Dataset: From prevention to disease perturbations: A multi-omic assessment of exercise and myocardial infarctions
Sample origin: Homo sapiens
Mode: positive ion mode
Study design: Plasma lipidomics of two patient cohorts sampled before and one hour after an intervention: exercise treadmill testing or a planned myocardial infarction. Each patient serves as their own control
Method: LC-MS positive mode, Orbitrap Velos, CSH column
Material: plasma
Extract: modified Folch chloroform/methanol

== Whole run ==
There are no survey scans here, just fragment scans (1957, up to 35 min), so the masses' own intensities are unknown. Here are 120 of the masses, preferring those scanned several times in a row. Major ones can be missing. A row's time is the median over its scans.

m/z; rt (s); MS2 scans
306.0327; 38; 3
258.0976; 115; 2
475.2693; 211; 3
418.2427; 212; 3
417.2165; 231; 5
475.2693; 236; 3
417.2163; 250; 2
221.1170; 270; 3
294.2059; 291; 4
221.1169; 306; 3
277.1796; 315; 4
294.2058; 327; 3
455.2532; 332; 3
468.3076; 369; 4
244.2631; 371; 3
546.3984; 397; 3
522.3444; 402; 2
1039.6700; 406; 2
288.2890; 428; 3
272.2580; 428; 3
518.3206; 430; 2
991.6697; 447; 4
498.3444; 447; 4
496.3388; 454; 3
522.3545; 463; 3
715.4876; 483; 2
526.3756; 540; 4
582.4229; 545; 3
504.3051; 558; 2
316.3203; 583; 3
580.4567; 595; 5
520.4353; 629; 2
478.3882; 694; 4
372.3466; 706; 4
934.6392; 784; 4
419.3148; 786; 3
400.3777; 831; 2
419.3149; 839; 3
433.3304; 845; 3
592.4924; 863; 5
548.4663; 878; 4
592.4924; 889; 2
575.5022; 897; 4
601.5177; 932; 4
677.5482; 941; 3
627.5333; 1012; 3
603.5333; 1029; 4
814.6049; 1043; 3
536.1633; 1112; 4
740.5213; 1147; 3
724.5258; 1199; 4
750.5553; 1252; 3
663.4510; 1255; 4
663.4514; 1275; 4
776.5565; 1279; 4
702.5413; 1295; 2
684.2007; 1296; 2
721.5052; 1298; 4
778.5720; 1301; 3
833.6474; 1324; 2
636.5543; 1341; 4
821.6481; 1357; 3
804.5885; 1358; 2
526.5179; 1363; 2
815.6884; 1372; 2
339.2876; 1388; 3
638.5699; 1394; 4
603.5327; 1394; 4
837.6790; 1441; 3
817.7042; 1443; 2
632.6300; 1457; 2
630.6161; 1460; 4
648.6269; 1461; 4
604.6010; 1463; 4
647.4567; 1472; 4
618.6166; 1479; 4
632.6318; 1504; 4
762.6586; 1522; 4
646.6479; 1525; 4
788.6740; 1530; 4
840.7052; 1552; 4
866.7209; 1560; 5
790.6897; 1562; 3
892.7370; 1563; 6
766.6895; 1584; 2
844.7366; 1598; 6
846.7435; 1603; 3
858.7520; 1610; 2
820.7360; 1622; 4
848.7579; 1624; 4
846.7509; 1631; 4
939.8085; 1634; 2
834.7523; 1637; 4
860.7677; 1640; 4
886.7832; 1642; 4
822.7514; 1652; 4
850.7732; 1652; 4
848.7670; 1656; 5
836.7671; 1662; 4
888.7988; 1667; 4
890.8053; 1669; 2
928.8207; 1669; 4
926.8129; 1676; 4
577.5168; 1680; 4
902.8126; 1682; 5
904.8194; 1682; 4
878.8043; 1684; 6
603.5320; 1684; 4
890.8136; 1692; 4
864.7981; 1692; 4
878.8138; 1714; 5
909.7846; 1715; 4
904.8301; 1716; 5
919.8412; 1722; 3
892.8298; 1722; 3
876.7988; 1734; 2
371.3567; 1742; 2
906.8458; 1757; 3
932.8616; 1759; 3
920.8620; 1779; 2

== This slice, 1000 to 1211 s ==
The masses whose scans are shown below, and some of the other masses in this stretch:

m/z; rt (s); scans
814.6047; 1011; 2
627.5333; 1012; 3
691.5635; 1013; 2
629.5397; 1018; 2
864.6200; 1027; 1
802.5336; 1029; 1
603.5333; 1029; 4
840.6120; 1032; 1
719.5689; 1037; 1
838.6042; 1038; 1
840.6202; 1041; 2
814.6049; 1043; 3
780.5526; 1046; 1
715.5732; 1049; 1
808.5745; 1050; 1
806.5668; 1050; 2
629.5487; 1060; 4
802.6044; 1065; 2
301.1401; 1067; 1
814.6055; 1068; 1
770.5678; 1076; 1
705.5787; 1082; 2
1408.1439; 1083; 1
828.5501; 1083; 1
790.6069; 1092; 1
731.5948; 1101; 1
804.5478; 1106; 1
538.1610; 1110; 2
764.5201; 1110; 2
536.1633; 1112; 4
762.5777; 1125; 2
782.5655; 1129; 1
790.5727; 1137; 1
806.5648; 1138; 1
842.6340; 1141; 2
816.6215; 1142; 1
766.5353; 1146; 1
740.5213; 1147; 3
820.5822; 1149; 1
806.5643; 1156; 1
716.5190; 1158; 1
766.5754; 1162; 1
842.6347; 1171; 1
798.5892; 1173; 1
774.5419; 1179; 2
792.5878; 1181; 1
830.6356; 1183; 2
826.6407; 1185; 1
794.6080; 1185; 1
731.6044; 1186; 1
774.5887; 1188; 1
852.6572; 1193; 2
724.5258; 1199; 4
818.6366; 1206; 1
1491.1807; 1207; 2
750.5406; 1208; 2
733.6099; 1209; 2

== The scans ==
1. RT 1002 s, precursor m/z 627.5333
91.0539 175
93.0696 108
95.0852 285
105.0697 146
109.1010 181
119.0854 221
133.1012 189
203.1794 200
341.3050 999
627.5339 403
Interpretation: Tentative composition C41H71O4+.
Peaks: 627.5339 = precursor; 341.3050 = C21H41O3+; 203.1794 = C15H23+; 133.1012 = C10H13+; 119.0854 = C9H11+; 109.1010 = C8H13+; 105.0697 = C8H9+; 95.0852 = C7H11+; 93.0696 = C7H9+; 91.0539 = C7H7+

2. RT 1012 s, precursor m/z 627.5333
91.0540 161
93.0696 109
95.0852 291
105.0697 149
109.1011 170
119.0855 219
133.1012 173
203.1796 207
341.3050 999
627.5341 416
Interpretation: Tentative composition C41H71O4+.
Peaks: 627.5341 = precursor; 341.3050 = C21H41O3+; 203.1796 = C15H23+; 133.1012 = C10H13+; 119.0855 = C9H11+; 109.1011 = C8H13+; 105.0697 = C8H9+; 95.0852 = C7H11+; 93.0696 = C7H9+; 91.0540 = C7H7+

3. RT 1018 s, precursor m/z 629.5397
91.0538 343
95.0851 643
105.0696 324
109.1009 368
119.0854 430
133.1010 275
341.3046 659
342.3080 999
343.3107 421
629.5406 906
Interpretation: Tentative composition C41H71O4+. What was isolated is the M+2 isotope of that ion. Estimated probability 0.81.

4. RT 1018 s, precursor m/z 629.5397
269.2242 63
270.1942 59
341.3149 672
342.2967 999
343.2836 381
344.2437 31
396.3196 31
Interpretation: Tentative composition C41H71O4+. What was isolated is the M+2 isotope of that ion.

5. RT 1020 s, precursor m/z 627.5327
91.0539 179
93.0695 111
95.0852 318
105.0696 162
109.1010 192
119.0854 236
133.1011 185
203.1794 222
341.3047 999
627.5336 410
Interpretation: Tentative composition C41H71O4+.
Peaks: 627.5336 = precursor; 341.3047 = C21H41O3+; 203.1794 = C15H23+; 133.1011 = C10H13+; 119.0854 = C9H11+; 109.1010 = C8H13+; 105.0696 = C8H9+; 95.0852 = C7H11+; 93.0695 = C7H9+; 91.0539 = C7H7+

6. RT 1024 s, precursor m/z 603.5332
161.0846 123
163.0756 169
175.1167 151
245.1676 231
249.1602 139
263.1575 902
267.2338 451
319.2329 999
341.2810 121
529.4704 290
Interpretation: Tentative composition C39H71O4+. Some main peaks are unassigned, so the spectrum may be mixed.

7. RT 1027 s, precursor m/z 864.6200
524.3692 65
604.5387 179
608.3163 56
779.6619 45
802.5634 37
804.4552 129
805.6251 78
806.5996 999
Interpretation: Tentative composition C46H90NO11S+. This scan alone may not settle the call.

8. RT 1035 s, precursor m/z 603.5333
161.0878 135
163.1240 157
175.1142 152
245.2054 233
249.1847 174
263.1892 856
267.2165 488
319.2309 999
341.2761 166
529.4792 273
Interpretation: Tentative composition C39H71O4+. Some main peaks are unassigned, so the spectrum may be mixed.

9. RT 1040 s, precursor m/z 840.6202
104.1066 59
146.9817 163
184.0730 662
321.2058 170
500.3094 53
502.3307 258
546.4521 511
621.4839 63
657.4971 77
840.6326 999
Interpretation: By mass alone: 104.1066 C5H14NO+.

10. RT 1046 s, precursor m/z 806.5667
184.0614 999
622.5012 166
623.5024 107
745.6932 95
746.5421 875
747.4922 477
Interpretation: Tentative composition C46H81NO8P+. This scan alone may not settle the call.

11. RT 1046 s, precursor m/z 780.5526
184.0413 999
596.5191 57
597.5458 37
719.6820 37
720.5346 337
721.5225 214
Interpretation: Ion formula C44H79NO8P+; adduct and structure open. Some main peaks are unassigned, so the spectrum may be mixed.

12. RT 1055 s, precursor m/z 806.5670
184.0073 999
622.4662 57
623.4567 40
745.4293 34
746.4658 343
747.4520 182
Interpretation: Tentative composition C46H81NO8P+. Estimated probability 0.81.

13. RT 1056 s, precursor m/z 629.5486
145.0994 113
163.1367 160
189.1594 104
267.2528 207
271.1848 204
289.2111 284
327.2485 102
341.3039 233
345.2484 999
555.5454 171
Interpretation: Tentative composition C41H73O4+. Some main peaks are unassigned, so the spectrum may be mixed.

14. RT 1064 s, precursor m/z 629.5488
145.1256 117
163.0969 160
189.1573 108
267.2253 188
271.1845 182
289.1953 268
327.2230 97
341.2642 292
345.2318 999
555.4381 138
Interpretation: Tentative composition C41H73O4+. Some main peaks are unassigned, so the spectrum may be mixed.

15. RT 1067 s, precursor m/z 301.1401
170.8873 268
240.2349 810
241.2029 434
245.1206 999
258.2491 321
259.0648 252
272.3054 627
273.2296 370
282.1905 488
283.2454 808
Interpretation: Tentative composition C16H22NaO4+.

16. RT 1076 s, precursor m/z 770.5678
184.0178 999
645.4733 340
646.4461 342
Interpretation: Tentative composition C43H81NO8P+. Some main peaks are unassigned, so the spectrum may be mixed.

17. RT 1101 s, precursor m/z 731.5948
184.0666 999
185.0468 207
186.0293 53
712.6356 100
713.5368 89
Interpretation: Tentative composition C41H82N2O6P+. What was isolated is the M+2 isotope of that ion.

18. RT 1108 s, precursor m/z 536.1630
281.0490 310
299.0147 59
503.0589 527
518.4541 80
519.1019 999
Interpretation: Likely siloxane background ion. This scan alone may not settle the call. Estimated probability 0.93.

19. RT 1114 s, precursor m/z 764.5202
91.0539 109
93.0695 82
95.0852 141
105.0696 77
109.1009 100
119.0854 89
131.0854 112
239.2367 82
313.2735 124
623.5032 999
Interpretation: Level 3: PE 38:6 | C43H74NO8P | [M+H]+. Sum composition; the individual chains are not resolved.
Peaks: 623.5032 = C41H67O4+; 313.2735 = C19H37O3+; 239.2367 = C16H31O+; 131.0854 = C10H11+; 119.0854 = C9H11+; 109.1009 = C8H13+; 105.0696 = C8H9+; 95.0852 = C7H11+; 93.0695 = C7H9+; 91.0539 = C7H7+

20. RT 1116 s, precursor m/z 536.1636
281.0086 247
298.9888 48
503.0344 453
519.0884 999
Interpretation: Likely siloxane background ion. This scan alone may not settle the call. Estimated probability 0.93.

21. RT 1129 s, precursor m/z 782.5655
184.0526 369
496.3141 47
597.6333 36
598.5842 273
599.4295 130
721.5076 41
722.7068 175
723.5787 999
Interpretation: Tentative composition C44H81NO8P+.

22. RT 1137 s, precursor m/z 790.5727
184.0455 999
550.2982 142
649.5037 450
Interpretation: Tentative composition C46H81NO7P+.

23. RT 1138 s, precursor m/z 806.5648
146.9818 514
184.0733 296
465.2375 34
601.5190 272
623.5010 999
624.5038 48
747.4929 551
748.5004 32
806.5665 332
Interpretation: Likely the lipid PC 36:3 (C44H82NO8P, [M+Na]+). Estimated probability 0.84.
Peaks: 806.5665 = precursor; 747.4929 = C41H73NaO8P+ (C3H9N lost); 146.9818 = C2H5NaO4P+

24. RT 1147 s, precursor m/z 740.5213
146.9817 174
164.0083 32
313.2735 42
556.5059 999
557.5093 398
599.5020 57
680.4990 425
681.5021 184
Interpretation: [M+H]+ of PE 36:4, C41H74NO8P. Estimated probability 0.92.
Peaks: 680.4990 = C39H71NO6P+ (C2H4O2 lost); 599.5020 = C39H67O4+; 313.2735 = C19H37O3+

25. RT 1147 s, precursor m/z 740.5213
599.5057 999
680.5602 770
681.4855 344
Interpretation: PE 36:4, C41H74NO8P, [M+H]+; phosphatidylethanolamine by its class-specific fragments.
Peaks: 681.4855 = C39H70O7P+ (C2H5NO lost); 599.5057 = C39H67O4+

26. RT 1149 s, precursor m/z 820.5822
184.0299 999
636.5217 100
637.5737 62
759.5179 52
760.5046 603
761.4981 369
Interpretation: Tentative composition C47H83NO8P+. Estimated probability 0.64.
Peaks: 760.5046 = C44H73O8P+•; 637.5737 = C40H77O5+

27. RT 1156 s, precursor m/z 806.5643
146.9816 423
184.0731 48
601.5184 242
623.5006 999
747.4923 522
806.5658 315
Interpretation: Likely the lipid PC 36:3 (C44H82NO8P, [M+Na]+). Estimated probability 0.84.
Peaks: 806.5658 = precursor; 747.4923 = C41H73NaO8P+ (C3H9N lost); 146.9816 = C2H5NaO4P+

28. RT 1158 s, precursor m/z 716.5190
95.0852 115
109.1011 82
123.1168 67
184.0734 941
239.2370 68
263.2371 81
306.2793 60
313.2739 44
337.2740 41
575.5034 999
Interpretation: Ion formula C39H75NO8P+; adduct and structure open. Estimated probability 1.00.
Peaks: 575.5034 = C37H67O4+; 337.2740 = C21H37O3+; 313.2739 = C19H37O3+; 306.2793 = C20H36NO+; 263.2371 = C18H31O+; 239.2370 = C16H31O+; 184.0734 = C5H15NO4P+; 123.1168 = C9H15+; 109.1011 = C8H13+; 95.0852 = C7H11+

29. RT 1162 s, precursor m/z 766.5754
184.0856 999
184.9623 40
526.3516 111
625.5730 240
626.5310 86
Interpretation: Tentative composition C44H81NO7P+. This scan alone may not settle the call. Estimated probability 0.84.

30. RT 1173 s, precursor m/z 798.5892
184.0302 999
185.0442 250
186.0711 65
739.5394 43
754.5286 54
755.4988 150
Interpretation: Tentative composition C45H83NO8P+.

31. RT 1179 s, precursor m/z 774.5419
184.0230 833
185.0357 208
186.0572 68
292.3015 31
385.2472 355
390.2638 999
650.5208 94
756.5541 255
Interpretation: A weak lead: PE 40:6, C45H78NO8P, [M+H-H2O]+.

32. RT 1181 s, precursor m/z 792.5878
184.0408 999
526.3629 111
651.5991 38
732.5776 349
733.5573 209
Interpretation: Tentative composition C46H83NO7P+.

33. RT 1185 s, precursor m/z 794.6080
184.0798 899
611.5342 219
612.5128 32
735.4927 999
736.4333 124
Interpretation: Tentative composition C46H85NO7P+. This scan alone may not settle the call. Some main peaks are unassigned, so the spectrum may be mixed.

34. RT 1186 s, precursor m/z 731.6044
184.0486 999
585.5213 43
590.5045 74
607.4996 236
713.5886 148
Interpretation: Tentative composition C41H84N2O6P+. This scan alone may not settle the call. Estimated probability 0.80.

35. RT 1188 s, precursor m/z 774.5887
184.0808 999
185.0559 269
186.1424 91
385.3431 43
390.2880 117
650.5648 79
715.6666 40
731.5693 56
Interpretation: Tentative composition C46H80NO8+.
Peaks: 184.0808 = C5H14NO6+

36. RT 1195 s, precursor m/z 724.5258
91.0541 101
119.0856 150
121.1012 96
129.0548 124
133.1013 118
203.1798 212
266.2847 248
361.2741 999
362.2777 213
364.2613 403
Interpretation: Ion formula C41H75NO7P+; adduct and structure open. Estimated probability 1.00.
Peaks: 361.2741 = C23H37O3+; 266.2847 = C18H36N+; 203.1798 = C15H23+; 133.1013 = C10H13+; 129.0548 = C6H9O3+; 121.1012 = C9H13+; 119.0856 = C9H11+; 91.0541 = C7H7+

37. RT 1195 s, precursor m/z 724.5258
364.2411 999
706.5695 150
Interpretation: Tentative composition C41H75NO7P+. Estimated probability 0.83. Class: Glycerophospholipids. This scan alone may not settle the call.

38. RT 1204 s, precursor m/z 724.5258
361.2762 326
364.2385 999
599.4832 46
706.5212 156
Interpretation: Tentative composition C41H75NO7P+. Estimated probability 0.83. Class: Glycerophospholipids.
Peaks: 361.2762 = C26H35N+•

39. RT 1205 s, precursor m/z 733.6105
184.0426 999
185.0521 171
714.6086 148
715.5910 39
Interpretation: Ranked ion formulas (unconfirmed): C42H86O7P+, score 0.08.

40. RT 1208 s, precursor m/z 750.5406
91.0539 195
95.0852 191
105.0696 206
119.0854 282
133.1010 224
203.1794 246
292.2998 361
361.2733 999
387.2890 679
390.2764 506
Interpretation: Ion formula C43H77NO7P+; adduct and structure open. Estimated probability 1.00.
Peaks: 390.2764 = C20H41NO4P+; 387.2890 = C25H39O3+; 361.2733 = C23H37O3+; 292.2998 = C20H38N+; 203.1794 = C15H23+; 133.1010 = C10H13+; 119.0854 = C9H11+; 105.0696 = C8H9+; 95.0852 = C7H11+; 91.0539 = C7H7+

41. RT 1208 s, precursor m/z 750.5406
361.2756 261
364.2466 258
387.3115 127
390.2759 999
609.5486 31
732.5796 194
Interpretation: Tentative composition C43H77NO7P+. Estimated probability 0.84.
Peaks: 390.2759 = C20H41NO4P+; 364.2466 = C21H34NO4+; 361.2756 = C26H35N+•

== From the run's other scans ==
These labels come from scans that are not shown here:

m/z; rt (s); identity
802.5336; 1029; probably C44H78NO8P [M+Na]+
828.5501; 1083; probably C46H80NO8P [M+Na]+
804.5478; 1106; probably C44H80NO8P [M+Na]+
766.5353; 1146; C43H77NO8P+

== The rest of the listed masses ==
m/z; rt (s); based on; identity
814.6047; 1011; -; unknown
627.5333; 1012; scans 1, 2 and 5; tentatively C41H71O4+
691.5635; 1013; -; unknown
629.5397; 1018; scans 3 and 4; perhaps an isotope peak of C41H71O4+
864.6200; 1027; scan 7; tentatively C46H90NO11S+
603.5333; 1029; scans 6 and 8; tentatively C39H71O4+ (the spectrum may be mixed)
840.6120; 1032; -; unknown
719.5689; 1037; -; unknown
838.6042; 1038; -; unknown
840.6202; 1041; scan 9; unknown
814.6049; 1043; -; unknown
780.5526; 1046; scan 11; probably C44H79NO8P+ (the spectrum may be mixed)
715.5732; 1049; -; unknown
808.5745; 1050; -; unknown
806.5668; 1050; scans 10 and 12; tentatively C46H81NO8P+
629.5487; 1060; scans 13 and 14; tentatively C41H73O4+ (the spectrum may be mixed)
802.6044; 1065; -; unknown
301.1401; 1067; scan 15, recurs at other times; tentatively C16H22NaO4+ (perhaps background, or a peak's tail)
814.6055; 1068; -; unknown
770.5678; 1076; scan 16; tentatively C43H81NO8P+ (the spectrum may be mixed)
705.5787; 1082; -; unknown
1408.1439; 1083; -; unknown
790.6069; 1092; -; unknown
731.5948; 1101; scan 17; perhaps an isotope peak of C41H82N2O6P+
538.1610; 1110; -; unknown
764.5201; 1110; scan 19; PE 38:6, C43H74NO8P [M+H]+
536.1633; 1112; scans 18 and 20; probably a siloxane background ion
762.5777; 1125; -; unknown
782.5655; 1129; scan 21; tentatively C44H81NO8P+
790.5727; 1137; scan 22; tentatively C46H81NO7P+
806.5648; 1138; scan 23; likely PC 36:3, C44H82NO8P [M+Na]+
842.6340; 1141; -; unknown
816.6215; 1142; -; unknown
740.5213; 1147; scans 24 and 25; PE 36:4, C41H74NO8P [M+H]+
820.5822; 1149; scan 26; tentatively C47H83NO8P+
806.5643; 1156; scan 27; likely PC 36:3, C44H82NO8P [M+Na]+
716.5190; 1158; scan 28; C39H75NO8P+
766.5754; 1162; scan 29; tentatively C44H81NO7P+
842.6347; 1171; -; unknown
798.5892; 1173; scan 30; perhaps an isotope peak of C45H83NO8P+
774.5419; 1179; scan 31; tentatively PE 40:6, C45H78NO8P [M+H-H2O]+
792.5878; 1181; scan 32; tentatively C46H83NO7P+
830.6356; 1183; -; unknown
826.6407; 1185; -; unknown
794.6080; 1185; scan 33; tentatively C46H85NO7P+ (the spectrum may be mixed)
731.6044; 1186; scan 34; tentatively C41H84N2O6P+
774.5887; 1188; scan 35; tentatively C46H80NO8+
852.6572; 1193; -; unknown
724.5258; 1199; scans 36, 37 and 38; C41H75NO7P+
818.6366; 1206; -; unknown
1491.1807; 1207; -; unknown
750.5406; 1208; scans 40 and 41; C43H77NO7P+
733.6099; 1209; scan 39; unknown